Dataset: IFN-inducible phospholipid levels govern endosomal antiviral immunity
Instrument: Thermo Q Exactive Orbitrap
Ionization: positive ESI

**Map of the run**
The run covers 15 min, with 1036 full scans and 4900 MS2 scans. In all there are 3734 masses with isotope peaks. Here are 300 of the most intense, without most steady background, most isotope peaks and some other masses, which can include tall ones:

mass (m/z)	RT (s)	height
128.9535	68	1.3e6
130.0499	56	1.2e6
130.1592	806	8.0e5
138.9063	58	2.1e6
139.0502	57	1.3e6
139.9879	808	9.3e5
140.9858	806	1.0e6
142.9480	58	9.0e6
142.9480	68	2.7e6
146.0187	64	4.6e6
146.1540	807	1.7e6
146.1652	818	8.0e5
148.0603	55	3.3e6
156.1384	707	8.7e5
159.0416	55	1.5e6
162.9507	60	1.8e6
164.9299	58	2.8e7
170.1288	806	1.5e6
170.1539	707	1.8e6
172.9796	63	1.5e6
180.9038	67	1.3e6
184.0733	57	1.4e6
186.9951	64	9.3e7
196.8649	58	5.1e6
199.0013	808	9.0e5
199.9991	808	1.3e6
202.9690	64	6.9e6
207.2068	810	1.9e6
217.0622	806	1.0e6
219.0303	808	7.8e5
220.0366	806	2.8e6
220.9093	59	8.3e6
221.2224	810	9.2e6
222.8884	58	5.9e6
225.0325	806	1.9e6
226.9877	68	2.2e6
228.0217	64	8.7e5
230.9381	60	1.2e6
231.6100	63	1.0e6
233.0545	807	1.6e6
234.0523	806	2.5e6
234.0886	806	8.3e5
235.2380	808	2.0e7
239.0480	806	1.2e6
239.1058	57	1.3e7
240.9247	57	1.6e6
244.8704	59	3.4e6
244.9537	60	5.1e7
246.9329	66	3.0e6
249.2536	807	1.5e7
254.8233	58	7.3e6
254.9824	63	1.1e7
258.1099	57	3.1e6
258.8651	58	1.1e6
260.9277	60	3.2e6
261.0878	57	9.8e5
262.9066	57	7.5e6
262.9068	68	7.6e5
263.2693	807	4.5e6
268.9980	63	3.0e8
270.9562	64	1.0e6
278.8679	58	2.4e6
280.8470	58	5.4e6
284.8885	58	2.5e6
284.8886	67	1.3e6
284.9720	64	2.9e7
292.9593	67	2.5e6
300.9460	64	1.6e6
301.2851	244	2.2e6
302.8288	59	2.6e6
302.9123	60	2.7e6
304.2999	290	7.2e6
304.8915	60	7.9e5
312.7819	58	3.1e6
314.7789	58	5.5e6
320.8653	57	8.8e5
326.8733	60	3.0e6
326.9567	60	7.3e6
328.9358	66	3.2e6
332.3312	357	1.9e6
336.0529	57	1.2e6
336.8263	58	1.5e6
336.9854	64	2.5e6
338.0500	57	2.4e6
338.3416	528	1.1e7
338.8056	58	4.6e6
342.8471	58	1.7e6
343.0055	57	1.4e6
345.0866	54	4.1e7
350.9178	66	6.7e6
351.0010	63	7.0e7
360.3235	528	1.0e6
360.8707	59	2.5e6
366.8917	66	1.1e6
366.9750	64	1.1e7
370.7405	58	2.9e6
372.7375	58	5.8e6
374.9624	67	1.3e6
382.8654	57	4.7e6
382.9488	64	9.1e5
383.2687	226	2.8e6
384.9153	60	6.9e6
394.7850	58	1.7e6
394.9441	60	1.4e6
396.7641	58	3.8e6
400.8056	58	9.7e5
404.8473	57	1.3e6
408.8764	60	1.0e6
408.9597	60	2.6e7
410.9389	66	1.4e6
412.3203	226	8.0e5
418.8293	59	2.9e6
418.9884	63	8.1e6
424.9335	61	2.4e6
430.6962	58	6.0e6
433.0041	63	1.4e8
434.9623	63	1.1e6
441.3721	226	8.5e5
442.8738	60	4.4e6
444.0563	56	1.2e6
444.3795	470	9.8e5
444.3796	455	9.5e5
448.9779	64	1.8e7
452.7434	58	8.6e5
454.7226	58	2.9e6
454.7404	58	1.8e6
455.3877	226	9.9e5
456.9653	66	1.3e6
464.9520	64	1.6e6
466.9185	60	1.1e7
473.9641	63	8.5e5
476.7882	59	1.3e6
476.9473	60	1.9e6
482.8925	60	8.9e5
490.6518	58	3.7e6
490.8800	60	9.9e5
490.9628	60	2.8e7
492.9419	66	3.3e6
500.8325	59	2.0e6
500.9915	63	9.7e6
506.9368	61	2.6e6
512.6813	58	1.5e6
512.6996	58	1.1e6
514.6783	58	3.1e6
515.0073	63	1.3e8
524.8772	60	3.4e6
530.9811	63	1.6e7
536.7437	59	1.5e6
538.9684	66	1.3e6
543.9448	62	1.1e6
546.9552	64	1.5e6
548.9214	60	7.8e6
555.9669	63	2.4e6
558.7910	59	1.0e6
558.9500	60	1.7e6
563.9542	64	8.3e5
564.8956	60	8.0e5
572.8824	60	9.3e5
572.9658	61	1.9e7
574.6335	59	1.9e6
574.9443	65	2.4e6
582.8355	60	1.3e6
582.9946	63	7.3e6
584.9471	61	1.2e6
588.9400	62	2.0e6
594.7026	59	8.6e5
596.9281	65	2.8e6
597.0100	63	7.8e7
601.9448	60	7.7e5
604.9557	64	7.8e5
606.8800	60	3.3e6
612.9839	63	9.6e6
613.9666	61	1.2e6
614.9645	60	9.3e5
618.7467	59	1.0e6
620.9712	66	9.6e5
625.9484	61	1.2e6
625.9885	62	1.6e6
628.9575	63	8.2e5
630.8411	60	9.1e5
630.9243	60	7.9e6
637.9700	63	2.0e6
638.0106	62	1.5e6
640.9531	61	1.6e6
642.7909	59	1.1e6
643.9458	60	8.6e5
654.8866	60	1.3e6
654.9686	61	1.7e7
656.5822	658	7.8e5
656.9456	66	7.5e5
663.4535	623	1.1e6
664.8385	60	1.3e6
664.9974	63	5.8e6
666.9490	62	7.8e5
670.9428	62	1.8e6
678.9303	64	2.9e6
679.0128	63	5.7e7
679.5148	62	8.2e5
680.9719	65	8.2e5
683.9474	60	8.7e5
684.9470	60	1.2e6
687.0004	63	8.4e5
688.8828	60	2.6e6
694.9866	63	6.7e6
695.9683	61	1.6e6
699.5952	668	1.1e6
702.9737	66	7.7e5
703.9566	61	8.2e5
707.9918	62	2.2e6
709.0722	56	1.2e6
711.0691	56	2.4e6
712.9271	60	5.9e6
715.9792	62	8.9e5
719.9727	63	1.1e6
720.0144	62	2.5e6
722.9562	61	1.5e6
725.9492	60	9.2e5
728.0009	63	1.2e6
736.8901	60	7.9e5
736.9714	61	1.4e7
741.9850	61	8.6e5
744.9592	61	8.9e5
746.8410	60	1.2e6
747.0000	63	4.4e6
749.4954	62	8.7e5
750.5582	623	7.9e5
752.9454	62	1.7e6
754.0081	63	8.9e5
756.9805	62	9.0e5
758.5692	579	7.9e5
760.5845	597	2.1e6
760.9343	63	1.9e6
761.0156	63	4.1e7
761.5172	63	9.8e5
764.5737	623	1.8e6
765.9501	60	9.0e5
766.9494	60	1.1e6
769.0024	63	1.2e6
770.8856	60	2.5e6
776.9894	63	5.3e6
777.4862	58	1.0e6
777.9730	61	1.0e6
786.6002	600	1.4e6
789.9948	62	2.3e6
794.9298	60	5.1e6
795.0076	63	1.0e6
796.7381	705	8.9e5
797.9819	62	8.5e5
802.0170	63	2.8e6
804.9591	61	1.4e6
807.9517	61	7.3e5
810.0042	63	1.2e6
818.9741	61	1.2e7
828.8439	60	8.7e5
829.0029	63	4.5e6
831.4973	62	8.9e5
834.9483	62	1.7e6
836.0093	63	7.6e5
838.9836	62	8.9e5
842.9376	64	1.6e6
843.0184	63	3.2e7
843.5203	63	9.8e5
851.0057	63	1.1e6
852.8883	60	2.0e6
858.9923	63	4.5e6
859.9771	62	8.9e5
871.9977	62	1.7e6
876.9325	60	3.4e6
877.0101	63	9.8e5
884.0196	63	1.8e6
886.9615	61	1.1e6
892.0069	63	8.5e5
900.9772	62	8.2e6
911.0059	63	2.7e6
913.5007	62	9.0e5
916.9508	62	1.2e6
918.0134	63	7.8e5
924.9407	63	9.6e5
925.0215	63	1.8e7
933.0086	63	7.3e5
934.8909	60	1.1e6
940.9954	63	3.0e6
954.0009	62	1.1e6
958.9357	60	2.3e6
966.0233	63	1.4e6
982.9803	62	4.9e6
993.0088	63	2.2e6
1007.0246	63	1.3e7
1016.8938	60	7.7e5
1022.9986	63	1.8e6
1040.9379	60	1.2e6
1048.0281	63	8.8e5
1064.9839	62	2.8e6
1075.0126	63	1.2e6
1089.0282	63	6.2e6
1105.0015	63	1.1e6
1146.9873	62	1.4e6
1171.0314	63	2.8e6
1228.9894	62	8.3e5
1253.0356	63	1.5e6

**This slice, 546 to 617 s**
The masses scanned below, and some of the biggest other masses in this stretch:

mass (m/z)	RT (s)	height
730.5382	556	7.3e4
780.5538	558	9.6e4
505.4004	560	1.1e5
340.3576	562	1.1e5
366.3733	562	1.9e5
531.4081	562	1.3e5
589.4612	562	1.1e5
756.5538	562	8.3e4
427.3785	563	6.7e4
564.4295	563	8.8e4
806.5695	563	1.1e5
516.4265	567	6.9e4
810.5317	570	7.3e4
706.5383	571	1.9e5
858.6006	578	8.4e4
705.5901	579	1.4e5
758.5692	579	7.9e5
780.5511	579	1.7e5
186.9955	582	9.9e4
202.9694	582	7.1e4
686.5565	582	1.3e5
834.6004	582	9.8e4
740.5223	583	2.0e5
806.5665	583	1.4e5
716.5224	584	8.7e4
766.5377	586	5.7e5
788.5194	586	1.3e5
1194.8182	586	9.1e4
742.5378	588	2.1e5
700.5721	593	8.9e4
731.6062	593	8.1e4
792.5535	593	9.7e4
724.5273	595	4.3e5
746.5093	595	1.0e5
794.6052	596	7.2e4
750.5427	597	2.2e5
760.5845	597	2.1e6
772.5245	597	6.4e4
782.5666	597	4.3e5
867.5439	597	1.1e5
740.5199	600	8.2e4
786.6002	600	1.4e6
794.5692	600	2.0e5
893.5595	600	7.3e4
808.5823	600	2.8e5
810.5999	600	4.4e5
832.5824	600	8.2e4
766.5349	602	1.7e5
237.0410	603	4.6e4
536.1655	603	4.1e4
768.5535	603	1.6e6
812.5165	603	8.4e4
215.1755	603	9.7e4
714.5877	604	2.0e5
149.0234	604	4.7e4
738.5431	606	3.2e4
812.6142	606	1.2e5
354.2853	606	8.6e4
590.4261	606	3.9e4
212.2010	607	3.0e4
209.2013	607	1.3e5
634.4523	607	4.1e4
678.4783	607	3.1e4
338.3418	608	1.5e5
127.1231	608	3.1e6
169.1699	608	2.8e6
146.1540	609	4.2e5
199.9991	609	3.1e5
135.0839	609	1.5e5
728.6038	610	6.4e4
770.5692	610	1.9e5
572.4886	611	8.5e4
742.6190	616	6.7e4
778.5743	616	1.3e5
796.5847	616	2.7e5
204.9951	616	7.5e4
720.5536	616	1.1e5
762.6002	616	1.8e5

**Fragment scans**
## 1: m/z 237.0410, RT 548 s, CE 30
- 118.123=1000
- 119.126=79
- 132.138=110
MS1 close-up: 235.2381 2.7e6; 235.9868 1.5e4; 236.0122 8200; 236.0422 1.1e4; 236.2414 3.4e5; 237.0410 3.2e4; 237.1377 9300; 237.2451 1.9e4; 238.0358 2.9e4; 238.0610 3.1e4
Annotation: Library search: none. Formula: undetermined. The spectrum may be mixed.

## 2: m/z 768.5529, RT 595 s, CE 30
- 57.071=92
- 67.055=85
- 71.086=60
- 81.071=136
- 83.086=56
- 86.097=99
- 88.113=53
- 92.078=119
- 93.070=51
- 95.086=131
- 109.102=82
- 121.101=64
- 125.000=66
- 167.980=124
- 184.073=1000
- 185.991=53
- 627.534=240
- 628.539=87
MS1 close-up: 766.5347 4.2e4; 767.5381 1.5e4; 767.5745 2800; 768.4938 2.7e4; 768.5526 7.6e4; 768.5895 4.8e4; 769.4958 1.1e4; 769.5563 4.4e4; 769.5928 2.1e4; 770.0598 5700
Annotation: Best ion formula, uncertain: C43H79NO8P+.
Peak assignments:
184.073 = C5H15NO4P+
125.000 = C2H6O4P+
121.101 = C9H13+
109.102 = C8H13+
95.086 = C7H11+
93.070 = C7H9+
88.113 = C5H14N+
86.097 = C5H12N+
83.086 = C6H11+
81.071 = C6H9+
71.086 = C5H11+
67.055 = C5H7+
57.071 = C4H9+

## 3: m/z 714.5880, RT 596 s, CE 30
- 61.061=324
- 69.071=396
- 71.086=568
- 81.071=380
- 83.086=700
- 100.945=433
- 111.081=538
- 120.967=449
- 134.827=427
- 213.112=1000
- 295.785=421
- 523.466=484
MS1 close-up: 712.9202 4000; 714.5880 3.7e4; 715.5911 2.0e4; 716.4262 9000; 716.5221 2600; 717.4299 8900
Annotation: Best ion formula, uncertain: C41H80NO8+.

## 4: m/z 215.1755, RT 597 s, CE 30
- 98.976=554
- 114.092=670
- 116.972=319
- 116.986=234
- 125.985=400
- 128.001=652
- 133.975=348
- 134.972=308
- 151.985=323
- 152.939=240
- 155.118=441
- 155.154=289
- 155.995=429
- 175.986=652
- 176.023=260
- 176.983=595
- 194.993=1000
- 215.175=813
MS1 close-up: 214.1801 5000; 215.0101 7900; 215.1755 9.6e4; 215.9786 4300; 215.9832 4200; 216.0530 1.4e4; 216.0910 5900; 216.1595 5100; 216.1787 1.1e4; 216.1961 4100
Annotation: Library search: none. Formula: undetermined. Mass differences fit C2H4O2 to 155.154. Fragments with one fitting formula: 114.092 C6H12NO+.

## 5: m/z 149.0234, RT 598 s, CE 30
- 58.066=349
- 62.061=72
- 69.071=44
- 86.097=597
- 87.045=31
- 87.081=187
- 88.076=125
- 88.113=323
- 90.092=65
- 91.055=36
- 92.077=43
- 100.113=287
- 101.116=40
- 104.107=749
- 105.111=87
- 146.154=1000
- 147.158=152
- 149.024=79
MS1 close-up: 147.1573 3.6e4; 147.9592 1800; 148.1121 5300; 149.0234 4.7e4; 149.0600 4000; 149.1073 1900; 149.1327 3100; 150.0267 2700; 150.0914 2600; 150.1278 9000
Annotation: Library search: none. Formula: undetermined.

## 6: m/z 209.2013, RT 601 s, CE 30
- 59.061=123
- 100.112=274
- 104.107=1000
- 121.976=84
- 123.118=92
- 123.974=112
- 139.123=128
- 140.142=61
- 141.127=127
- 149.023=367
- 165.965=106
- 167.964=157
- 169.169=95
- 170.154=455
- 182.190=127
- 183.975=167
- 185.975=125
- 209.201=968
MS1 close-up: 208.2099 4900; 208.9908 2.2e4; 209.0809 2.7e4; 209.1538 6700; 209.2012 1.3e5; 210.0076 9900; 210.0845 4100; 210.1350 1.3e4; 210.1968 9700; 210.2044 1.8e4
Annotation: Best ion formula, uncertain: C13H25N2+. This spectrum alone may not be enough to confirm it. Some main peaks are unassigned, so the spectrum may be mixed.

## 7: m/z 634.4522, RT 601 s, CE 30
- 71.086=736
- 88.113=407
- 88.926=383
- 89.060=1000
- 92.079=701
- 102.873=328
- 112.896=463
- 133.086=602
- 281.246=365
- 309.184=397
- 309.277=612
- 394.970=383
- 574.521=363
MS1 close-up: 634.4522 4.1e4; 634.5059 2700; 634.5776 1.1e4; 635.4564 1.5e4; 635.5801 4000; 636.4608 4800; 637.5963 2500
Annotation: Composition C33H64NO10+; not identified further.

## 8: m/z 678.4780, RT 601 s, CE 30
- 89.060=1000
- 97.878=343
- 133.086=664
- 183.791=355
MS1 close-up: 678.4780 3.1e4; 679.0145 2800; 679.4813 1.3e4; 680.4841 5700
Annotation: Likely formula C35H64O11 ([M+NH4]+, ion C35H68NO11+).
Peak assignments:
133.086 = C6H13O3+
89.060 = C4H9O2+
Chance of each structure for C35H64O11 [M+NH4]+:
CCCCCCCCCc1ccc(OCCOCCOCCOCCOCCOCCOCCOCCOCCOCCO)cc1: 0.47
something else: 0.53

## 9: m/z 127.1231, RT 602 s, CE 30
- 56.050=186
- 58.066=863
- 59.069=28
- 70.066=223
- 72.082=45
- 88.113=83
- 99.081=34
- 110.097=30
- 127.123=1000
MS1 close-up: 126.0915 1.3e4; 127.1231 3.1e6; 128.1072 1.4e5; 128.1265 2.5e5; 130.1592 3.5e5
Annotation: Likely formula C7H14N2 ([M+H]+, ion C7H15N2+).
Peak assignments:
127.123 = C7H15N2+ (precursor)
88.113 = C5H14N+ loss of C2HN
72.082 = C4H10N+ loss of C3H5N
70.066 = C4H8N+ loss of C3H7N
58.066 = C3H8N+ loss of C4H7N
56.050 = C3H6N+ loss of C4H9N

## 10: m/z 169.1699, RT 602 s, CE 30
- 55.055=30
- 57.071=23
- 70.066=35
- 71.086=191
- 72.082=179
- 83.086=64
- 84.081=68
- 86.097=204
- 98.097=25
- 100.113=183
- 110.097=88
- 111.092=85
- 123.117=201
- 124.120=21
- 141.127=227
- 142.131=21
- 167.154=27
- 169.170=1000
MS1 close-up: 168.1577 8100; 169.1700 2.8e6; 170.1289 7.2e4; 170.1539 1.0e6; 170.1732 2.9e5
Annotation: Best ion formula, uncertain: C10H21N2+.
Peak assignments:
169.170 = C10H21N2+ (precursor)
123.117 = C9H15+ loss of CH6N2
111.092 = C6H11N2+ loss of C4H10
110.097 = C7H12N+ loss of C3H9N
100.113 = C6H14N+ loss of C4H7N
98.097 = C6H12N+ loss of C4H9N
86.097 = C5H12N+ loss of C5H9N
84.081 = C5H10N+ loss of C5H11N
83.086 = C6H11+ loss of C4H10N2
72.082 = C4H10N+ loss of C6H11N
71.086 = C5H11+ loss of C5H10N2
70.066 = C4H8N+ loss of C6H13N
57.071 = C4H9+
55.055 = C4H7+

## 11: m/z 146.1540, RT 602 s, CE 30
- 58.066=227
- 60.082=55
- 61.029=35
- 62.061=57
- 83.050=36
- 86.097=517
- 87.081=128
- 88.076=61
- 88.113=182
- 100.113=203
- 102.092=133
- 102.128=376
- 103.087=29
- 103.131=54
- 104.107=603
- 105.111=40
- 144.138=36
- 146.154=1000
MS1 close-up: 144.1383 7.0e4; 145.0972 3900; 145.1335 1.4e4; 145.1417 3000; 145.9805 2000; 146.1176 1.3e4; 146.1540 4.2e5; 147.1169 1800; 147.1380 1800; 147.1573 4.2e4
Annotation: Composition C8H20NO+; not identified further.
Peak assignments:
146.154 = C8H20NO+ (precursor)
104.107 = C5H14NO+ loss of C3H6
102.128 = C6H16N+ loss of C2H4O
102.092 = C5H12NO+ loss of C3H8
100.113 = C6H14N+ loss of C2H6O
88.113 = C5H14N+ loss of C3H6O
88.076 = C4H10NO+ loss of C4H10
87.081 = C5H11O+ loss of C3H9N
86.097 = C5H12N+ loss of C3H8O
62.061 = C2H8NO+ loss of C6H12
60.082 = C3H10N+ loss of C5H10O
58.066 = C3H8N+ loss of C5H12O

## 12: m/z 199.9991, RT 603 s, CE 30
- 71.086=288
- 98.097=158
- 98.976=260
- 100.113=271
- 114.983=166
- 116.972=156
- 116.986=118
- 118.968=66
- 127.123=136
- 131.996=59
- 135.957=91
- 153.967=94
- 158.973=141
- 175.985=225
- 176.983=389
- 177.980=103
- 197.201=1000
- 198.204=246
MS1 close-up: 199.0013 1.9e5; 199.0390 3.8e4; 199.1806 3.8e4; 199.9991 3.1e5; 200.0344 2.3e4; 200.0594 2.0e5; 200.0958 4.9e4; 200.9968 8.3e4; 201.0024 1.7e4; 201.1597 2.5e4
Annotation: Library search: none. Formula: undetermined. The spectrum may be mixed.

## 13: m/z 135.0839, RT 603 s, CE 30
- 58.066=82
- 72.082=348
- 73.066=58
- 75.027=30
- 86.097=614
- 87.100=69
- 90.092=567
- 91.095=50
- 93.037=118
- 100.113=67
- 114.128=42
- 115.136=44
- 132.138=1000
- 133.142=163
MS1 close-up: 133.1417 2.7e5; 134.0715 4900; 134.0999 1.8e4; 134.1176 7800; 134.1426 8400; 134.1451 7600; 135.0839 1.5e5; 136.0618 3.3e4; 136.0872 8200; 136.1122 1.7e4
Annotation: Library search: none. Formula: undetermined. Mass differences fit C3H6 to 93.037. Fragments with one fitting formula: 73.066 C4H9O+, 72.082 C4H10N+.

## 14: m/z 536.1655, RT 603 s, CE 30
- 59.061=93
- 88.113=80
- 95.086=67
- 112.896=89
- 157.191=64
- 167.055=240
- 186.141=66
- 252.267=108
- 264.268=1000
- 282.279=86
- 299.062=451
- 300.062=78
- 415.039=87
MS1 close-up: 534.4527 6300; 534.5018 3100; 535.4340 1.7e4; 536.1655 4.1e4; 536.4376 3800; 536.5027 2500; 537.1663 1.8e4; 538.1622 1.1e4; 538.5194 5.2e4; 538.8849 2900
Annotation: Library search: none. Formula: undetermined. Fragments with one fitting formula: 95.086 C7H11+, 88.113 C5H14N+.

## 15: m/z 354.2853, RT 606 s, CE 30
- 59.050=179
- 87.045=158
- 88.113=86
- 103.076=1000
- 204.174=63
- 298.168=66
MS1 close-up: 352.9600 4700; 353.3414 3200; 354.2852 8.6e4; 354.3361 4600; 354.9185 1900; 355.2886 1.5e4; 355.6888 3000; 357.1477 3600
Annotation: Likely formula C17H36O6 ([M+NH4]+, ion C17H40NO6+).
Peak assignments:
103.076 = C5H11O2+
87.045 = C4H7O2+
59.050 = C3H7O+
Chance of each structure for C17H36O6 [M+NH4]+:
CCCCOCCOCCOCOCCOCCOCCCC: 0.40
something else: 0.60

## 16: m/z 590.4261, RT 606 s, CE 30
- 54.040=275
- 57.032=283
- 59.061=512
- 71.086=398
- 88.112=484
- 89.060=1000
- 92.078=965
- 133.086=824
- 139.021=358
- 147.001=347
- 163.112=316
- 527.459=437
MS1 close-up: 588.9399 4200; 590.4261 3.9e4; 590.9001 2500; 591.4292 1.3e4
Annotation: Best ion formula, uncertain: C31H60NO9+.

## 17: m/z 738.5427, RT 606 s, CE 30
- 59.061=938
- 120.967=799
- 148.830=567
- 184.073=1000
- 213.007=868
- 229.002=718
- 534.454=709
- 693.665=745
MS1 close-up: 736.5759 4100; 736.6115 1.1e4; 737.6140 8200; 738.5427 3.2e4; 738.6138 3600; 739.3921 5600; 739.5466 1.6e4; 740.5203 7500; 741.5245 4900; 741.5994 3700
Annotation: Lipid: PC O-34:5 (C42H76NO7P, [M+H]+).
Peak assignments:
534.454 = C33H60NO4+

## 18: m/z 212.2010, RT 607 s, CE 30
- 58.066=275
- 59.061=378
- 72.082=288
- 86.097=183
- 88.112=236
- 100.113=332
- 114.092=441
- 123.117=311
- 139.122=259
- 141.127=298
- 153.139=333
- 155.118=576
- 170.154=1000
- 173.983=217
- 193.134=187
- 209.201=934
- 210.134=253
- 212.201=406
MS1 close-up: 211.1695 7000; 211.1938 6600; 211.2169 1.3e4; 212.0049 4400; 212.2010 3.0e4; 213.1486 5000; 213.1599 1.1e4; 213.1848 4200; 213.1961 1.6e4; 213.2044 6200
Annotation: Likely formula C13H25NO ([M+H]+, ion C13H26NO+).
Peak assignments:
212.201 = C13H26NO+ (precursor)
170.154 = C10H20NO+ loss of C3H6
141.127 = C9H17O+ loss of C4H9N
123.117 = C9H15+ loss of C4H11NO
114.092 = C6H12NO+ loss of C7H14
100.113 = C6H14N+
88.112 = C5H14N+
86.097 = C5H12N+
72.082 = C4H10N+
58.066 = C3H8N+

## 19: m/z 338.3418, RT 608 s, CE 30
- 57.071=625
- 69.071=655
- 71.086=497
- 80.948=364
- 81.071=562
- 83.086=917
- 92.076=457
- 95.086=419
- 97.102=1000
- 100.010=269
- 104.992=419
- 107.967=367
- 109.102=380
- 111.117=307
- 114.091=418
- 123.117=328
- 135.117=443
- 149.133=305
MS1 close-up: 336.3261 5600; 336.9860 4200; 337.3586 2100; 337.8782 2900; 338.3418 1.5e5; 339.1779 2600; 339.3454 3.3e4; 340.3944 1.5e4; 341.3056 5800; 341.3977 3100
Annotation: Likely formula C22H43NO ([M+H]+, ion C22H44NO+). A better scan would help confirm this.
Peak assignments:
149.133 = C11H17+
135.117 = C10H15+
123.117 = C9H15+
114.091 = C6H12NO+
111.117 = C8H15+
109.102 = C8H13+
97.102 = C7H13+
95.086 = C7H11+
83.086 = C6H11+
81.071 = C6H9+
71.086 = C5H11+
69.071 = C5H9+
57.071 = C4H9+

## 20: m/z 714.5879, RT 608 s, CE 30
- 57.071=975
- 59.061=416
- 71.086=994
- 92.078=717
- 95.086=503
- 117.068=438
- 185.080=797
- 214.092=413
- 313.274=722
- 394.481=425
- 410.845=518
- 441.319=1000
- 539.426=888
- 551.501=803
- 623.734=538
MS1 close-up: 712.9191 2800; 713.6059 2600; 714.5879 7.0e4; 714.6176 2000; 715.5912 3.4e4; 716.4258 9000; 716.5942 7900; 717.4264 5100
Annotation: Best ion formula, uncertain: C41H80NO8+.

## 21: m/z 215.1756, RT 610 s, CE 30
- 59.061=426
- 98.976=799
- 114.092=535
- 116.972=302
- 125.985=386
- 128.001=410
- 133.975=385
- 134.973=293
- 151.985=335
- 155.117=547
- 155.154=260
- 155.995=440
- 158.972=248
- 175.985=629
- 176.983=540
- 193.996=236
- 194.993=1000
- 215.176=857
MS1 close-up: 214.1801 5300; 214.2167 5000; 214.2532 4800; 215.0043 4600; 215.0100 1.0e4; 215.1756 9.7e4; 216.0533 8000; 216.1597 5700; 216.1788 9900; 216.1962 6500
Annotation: Best ion formula, uncertain: C11H23N2O2+. This spectrum alone may not be enough to confirm it. Some main peaks are unassigned, so the spectrum may be mixed.

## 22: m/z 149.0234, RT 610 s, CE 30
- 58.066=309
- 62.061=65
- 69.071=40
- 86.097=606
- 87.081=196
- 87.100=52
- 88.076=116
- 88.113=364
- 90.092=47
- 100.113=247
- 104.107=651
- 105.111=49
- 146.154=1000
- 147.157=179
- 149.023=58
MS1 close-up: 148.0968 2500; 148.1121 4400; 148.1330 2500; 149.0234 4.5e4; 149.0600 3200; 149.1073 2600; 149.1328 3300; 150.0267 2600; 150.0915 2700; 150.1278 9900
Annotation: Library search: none. Formula: undetermined.

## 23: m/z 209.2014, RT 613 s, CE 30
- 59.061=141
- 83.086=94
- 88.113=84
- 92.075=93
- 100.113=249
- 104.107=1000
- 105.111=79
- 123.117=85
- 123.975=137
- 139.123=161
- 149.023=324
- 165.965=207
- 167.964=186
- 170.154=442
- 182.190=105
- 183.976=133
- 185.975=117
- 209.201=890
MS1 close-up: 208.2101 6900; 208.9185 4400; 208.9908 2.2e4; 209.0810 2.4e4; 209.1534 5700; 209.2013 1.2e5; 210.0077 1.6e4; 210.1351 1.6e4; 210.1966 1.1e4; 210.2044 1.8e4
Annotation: Best ion formula, uncertain: C13H25N2+. This spectrum alone may not be enough to confirm it. Some main peaks are unassigned, so the spectrum may be mixed.

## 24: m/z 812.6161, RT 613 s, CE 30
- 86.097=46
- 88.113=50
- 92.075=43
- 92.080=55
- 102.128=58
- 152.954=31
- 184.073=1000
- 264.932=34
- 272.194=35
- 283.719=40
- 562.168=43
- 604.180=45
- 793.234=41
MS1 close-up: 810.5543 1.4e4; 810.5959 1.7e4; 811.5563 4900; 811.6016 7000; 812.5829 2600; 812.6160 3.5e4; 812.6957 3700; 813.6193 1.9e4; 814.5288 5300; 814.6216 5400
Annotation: PC 38:3, C46H86NO8P, [M+H]+; phosphatidylcholine by its class-specific fragments. Only the total of carbons and double bonds is known.
Peak assignments:
184.073 = C5H15NO4P+
102.128 = C6H16N+
88.113 = C5H14N+
86.097 = C5H12N+

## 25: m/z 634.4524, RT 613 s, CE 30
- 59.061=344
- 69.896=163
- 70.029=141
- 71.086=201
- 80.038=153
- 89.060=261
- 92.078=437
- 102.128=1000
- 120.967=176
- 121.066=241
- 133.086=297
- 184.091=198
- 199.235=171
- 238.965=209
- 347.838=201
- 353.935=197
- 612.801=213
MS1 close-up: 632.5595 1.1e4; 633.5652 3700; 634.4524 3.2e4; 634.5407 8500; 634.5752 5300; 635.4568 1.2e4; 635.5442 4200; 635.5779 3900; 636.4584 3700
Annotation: Best ion formula, uncertain: C33H64NO10+. Some main peaks are unassigned, so the spectrum may be mixed.

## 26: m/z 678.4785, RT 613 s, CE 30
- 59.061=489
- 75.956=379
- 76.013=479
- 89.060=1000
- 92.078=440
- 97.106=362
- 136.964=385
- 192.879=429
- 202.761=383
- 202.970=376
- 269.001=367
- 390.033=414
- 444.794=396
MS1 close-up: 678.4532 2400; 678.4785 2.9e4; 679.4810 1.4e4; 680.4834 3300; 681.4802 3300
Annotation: Best ion formula, uncertain: C35H68NO11+. A better scan would help confirm this. Some main peaks are unassigned, so the spectrum may be mixed.

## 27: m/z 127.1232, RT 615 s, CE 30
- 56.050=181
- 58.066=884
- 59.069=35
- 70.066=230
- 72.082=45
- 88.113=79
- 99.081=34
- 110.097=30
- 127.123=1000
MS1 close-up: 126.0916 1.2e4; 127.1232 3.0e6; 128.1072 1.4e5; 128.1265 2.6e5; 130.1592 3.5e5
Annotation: Likely formula C7H14N2 ([M+H]+, ion C7H15N2+).
Peak assignments:
127.123 = C7H15N2+ (precursor)
88.113 = C5H14N+ loss of C2HN
72.082 = C4H10N+ loss of C3H5N
70.066 = C4H8N+ loss of C3H7N
58.066 = C3H8N+ loss of C4H7N
56.050 = C3H6N+ loss of C4H9N

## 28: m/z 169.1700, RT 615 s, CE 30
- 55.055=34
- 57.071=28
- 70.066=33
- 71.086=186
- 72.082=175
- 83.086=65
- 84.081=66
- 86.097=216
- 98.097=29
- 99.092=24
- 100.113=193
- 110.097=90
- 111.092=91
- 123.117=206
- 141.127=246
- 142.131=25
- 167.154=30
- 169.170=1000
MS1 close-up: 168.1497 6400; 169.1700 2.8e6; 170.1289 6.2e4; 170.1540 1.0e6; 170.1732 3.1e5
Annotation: Best ion formula, uncertain: C10H21N2+.
Peak assignments:
169.170 = C10H21N2+ (precursor)
123.117 = C9H15+ loss of CH6N2
111.092 = C6H11N2+ loss of C4H10
110.097 = C7H12N+ loss of C3H9N
100.113 = C6H14N+ loss of C4H7N
99.092 = C5H11N2+ loss of C5H10
98.097 = C6H12N+ loss of C4H9N
86.097 = C5H12N+ loss of C5H9N
84.081 = C5H10N+ loss of C5H11N
83.086 = C6H11+ loss of C4H10N2
72.082 = C4H10N+ loss of C6H11N
71.086 = C5H11+ loss of C5H10N2
70.066 = C4H8N+ loss of C6H13N
57.071 = C4H9+
55.055 = C4H7+

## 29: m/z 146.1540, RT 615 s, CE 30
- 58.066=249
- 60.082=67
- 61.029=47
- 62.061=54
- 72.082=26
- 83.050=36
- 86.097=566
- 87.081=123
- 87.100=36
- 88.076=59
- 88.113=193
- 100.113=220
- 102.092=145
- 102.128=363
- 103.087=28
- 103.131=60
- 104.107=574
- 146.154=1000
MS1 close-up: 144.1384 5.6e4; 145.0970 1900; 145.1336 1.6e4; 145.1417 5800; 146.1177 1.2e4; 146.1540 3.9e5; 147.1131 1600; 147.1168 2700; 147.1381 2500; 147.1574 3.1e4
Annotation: Composition C8H20NO+; not identified further.
Peak assignments:
146.154 = C8H20NO+ (precursor)
104.107 = C5H14NO+ loss of C3H6
102.128 = C6H16N+ loss of C2H4O
102.092 = C5H12NO+ loss of C3H8
100.113 = C6H14N+ loss of C2H6O
88.113 = C5H14N+ loss of C3H6O
88.076 = C4H10NO+ loss of C4H10
87.081 = C5H11O+ loss of C3H9N
86.097 = C5H12N+ loss of C3H8O
72.082 = C4H10N+ loss of C4H10O
62.061 = C2H8NO+ loss of C6H12
60.082 = C3H10N+ loss of C5H10O
58.066 = C3H8N+ loss of C5H12O

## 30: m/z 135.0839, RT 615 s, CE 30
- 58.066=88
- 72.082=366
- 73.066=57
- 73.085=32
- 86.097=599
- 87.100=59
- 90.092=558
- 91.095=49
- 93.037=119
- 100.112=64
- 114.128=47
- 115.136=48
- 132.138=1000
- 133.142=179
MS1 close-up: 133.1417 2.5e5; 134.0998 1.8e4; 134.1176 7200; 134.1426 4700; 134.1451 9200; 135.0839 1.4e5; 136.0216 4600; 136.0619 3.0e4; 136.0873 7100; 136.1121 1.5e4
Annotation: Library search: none. Formula: undetermined. Mass differences fit C3H6 to 93.037. Fragments with one fitting formula: 73.066 C4H9O+, 72.082 C4H10N+.

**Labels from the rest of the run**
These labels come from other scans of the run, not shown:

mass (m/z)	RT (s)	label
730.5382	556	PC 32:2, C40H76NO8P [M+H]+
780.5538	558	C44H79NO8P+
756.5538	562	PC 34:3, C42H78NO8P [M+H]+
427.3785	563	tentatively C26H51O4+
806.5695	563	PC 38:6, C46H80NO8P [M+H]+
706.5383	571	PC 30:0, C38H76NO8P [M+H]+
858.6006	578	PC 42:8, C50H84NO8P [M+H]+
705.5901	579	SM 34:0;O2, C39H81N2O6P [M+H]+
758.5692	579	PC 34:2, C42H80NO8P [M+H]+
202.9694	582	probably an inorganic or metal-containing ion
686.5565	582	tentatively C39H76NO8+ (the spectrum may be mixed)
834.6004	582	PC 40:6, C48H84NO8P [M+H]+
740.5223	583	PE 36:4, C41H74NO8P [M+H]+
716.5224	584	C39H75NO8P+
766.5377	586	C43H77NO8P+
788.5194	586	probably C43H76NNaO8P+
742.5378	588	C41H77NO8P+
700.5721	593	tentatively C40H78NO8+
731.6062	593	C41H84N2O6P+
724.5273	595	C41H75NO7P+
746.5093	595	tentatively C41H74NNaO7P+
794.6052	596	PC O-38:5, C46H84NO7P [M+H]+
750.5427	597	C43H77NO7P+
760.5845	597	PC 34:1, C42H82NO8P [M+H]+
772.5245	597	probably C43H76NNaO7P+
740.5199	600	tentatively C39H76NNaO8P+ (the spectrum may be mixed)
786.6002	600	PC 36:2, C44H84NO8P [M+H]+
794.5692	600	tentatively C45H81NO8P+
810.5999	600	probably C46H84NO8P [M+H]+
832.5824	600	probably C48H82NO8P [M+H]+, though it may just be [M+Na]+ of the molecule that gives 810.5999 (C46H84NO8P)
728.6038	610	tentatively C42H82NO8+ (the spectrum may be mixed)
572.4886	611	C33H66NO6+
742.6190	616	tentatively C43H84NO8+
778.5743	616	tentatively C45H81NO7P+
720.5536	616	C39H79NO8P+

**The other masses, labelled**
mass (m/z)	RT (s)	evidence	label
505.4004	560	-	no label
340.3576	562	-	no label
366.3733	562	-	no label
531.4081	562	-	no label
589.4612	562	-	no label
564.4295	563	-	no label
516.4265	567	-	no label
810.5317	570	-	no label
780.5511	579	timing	probably [M+Na]+ of the molecule that gives 758.5692 (PC 34:2)
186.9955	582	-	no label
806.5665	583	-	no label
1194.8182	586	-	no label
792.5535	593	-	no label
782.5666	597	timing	probably [M+Na]+ of the molecule that gives 760.5845 (PC 34:1)
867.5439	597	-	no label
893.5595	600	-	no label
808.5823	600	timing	probably [M+Na]+ of the molecule that gives 786.6002 (PC 36:2)
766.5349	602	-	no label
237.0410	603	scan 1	no label
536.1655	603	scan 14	no label
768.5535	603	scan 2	tentatively C43H79NO8P+
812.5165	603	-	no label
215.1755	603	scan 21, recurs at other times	tentatively C11H23N2O2+ (the spectrum may be mixed) (perhaps background, or a peak's tail)
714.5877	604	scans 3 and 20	tentatively C41H80NO8+
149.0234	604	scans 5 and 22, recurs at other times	no label (perhaps background, or a peak's tail)
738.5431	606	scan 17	PC O-34:5, C42H76NO7P [M+H]+
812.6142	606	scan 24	PC 38:3, C46H86NO8P [M+H]+
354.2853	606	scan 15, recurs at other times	probably C17H36O6 [M+NH4]+ (perhaps background, or a peak's tail)
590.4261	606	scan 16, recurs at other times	tentatively C31H60NO9+ (perhaps background, or a peak's tail)
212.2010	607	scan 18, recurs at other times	probably C13H25NO [M+H]+ (perhaps background, or a peak's tail)
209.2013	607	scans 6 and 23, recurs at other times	tentatively C13H25N2+ (the spectrum may be mixed) (perhaps background, or a peak's tail)
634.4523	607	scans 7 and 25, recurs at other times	probably C33H64NO10+ (perhaps background, or a peak's tail)
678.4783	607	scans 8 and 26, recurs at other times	probably C35H64O11 [M+NH4]+ (perhaps background, or a peak's tail)
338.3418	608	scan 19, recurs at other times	probably C22H43NO [M+H]+ (perhaps background, or a peak's tail)
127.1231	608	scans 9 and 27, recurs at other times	probably C7H14N2 [M+H]+ (perhaps background, or a peak's tail)
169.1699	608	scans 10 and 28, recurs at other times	tentatively C10H21N2+ (perhaps background, or a peak's tail)
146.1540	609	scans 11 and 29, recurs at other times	C8H20NO+ (perhaps background, or a peak's tail)
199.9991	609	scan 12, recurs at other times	no label (perhaps background, or a peak's tail)
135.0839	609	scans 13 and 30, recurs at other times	no label (perhaps background, or a peak's tail)
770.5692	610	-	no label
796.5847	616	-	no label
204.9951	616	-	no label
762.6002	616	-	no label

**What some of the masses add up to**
- At 579 s, 2 masses probably come from one molecule, PC 34:2 (C42H80NO8P): 758.5692 [M+H]+ and 780.5511 [M+Na]+.
- At 597 s, 2 masses probably come from one molecule, PC 34:1 (C42H82NO8P): 760.5845 [M+H]+ and 782.5666 [M+Na]+.
- At 600 s, 2 masses probably come from one molecule, PC 36:2 (C44H84NO8P): 786.6002 [M+H]+ and 808.5823 [M+Na]+.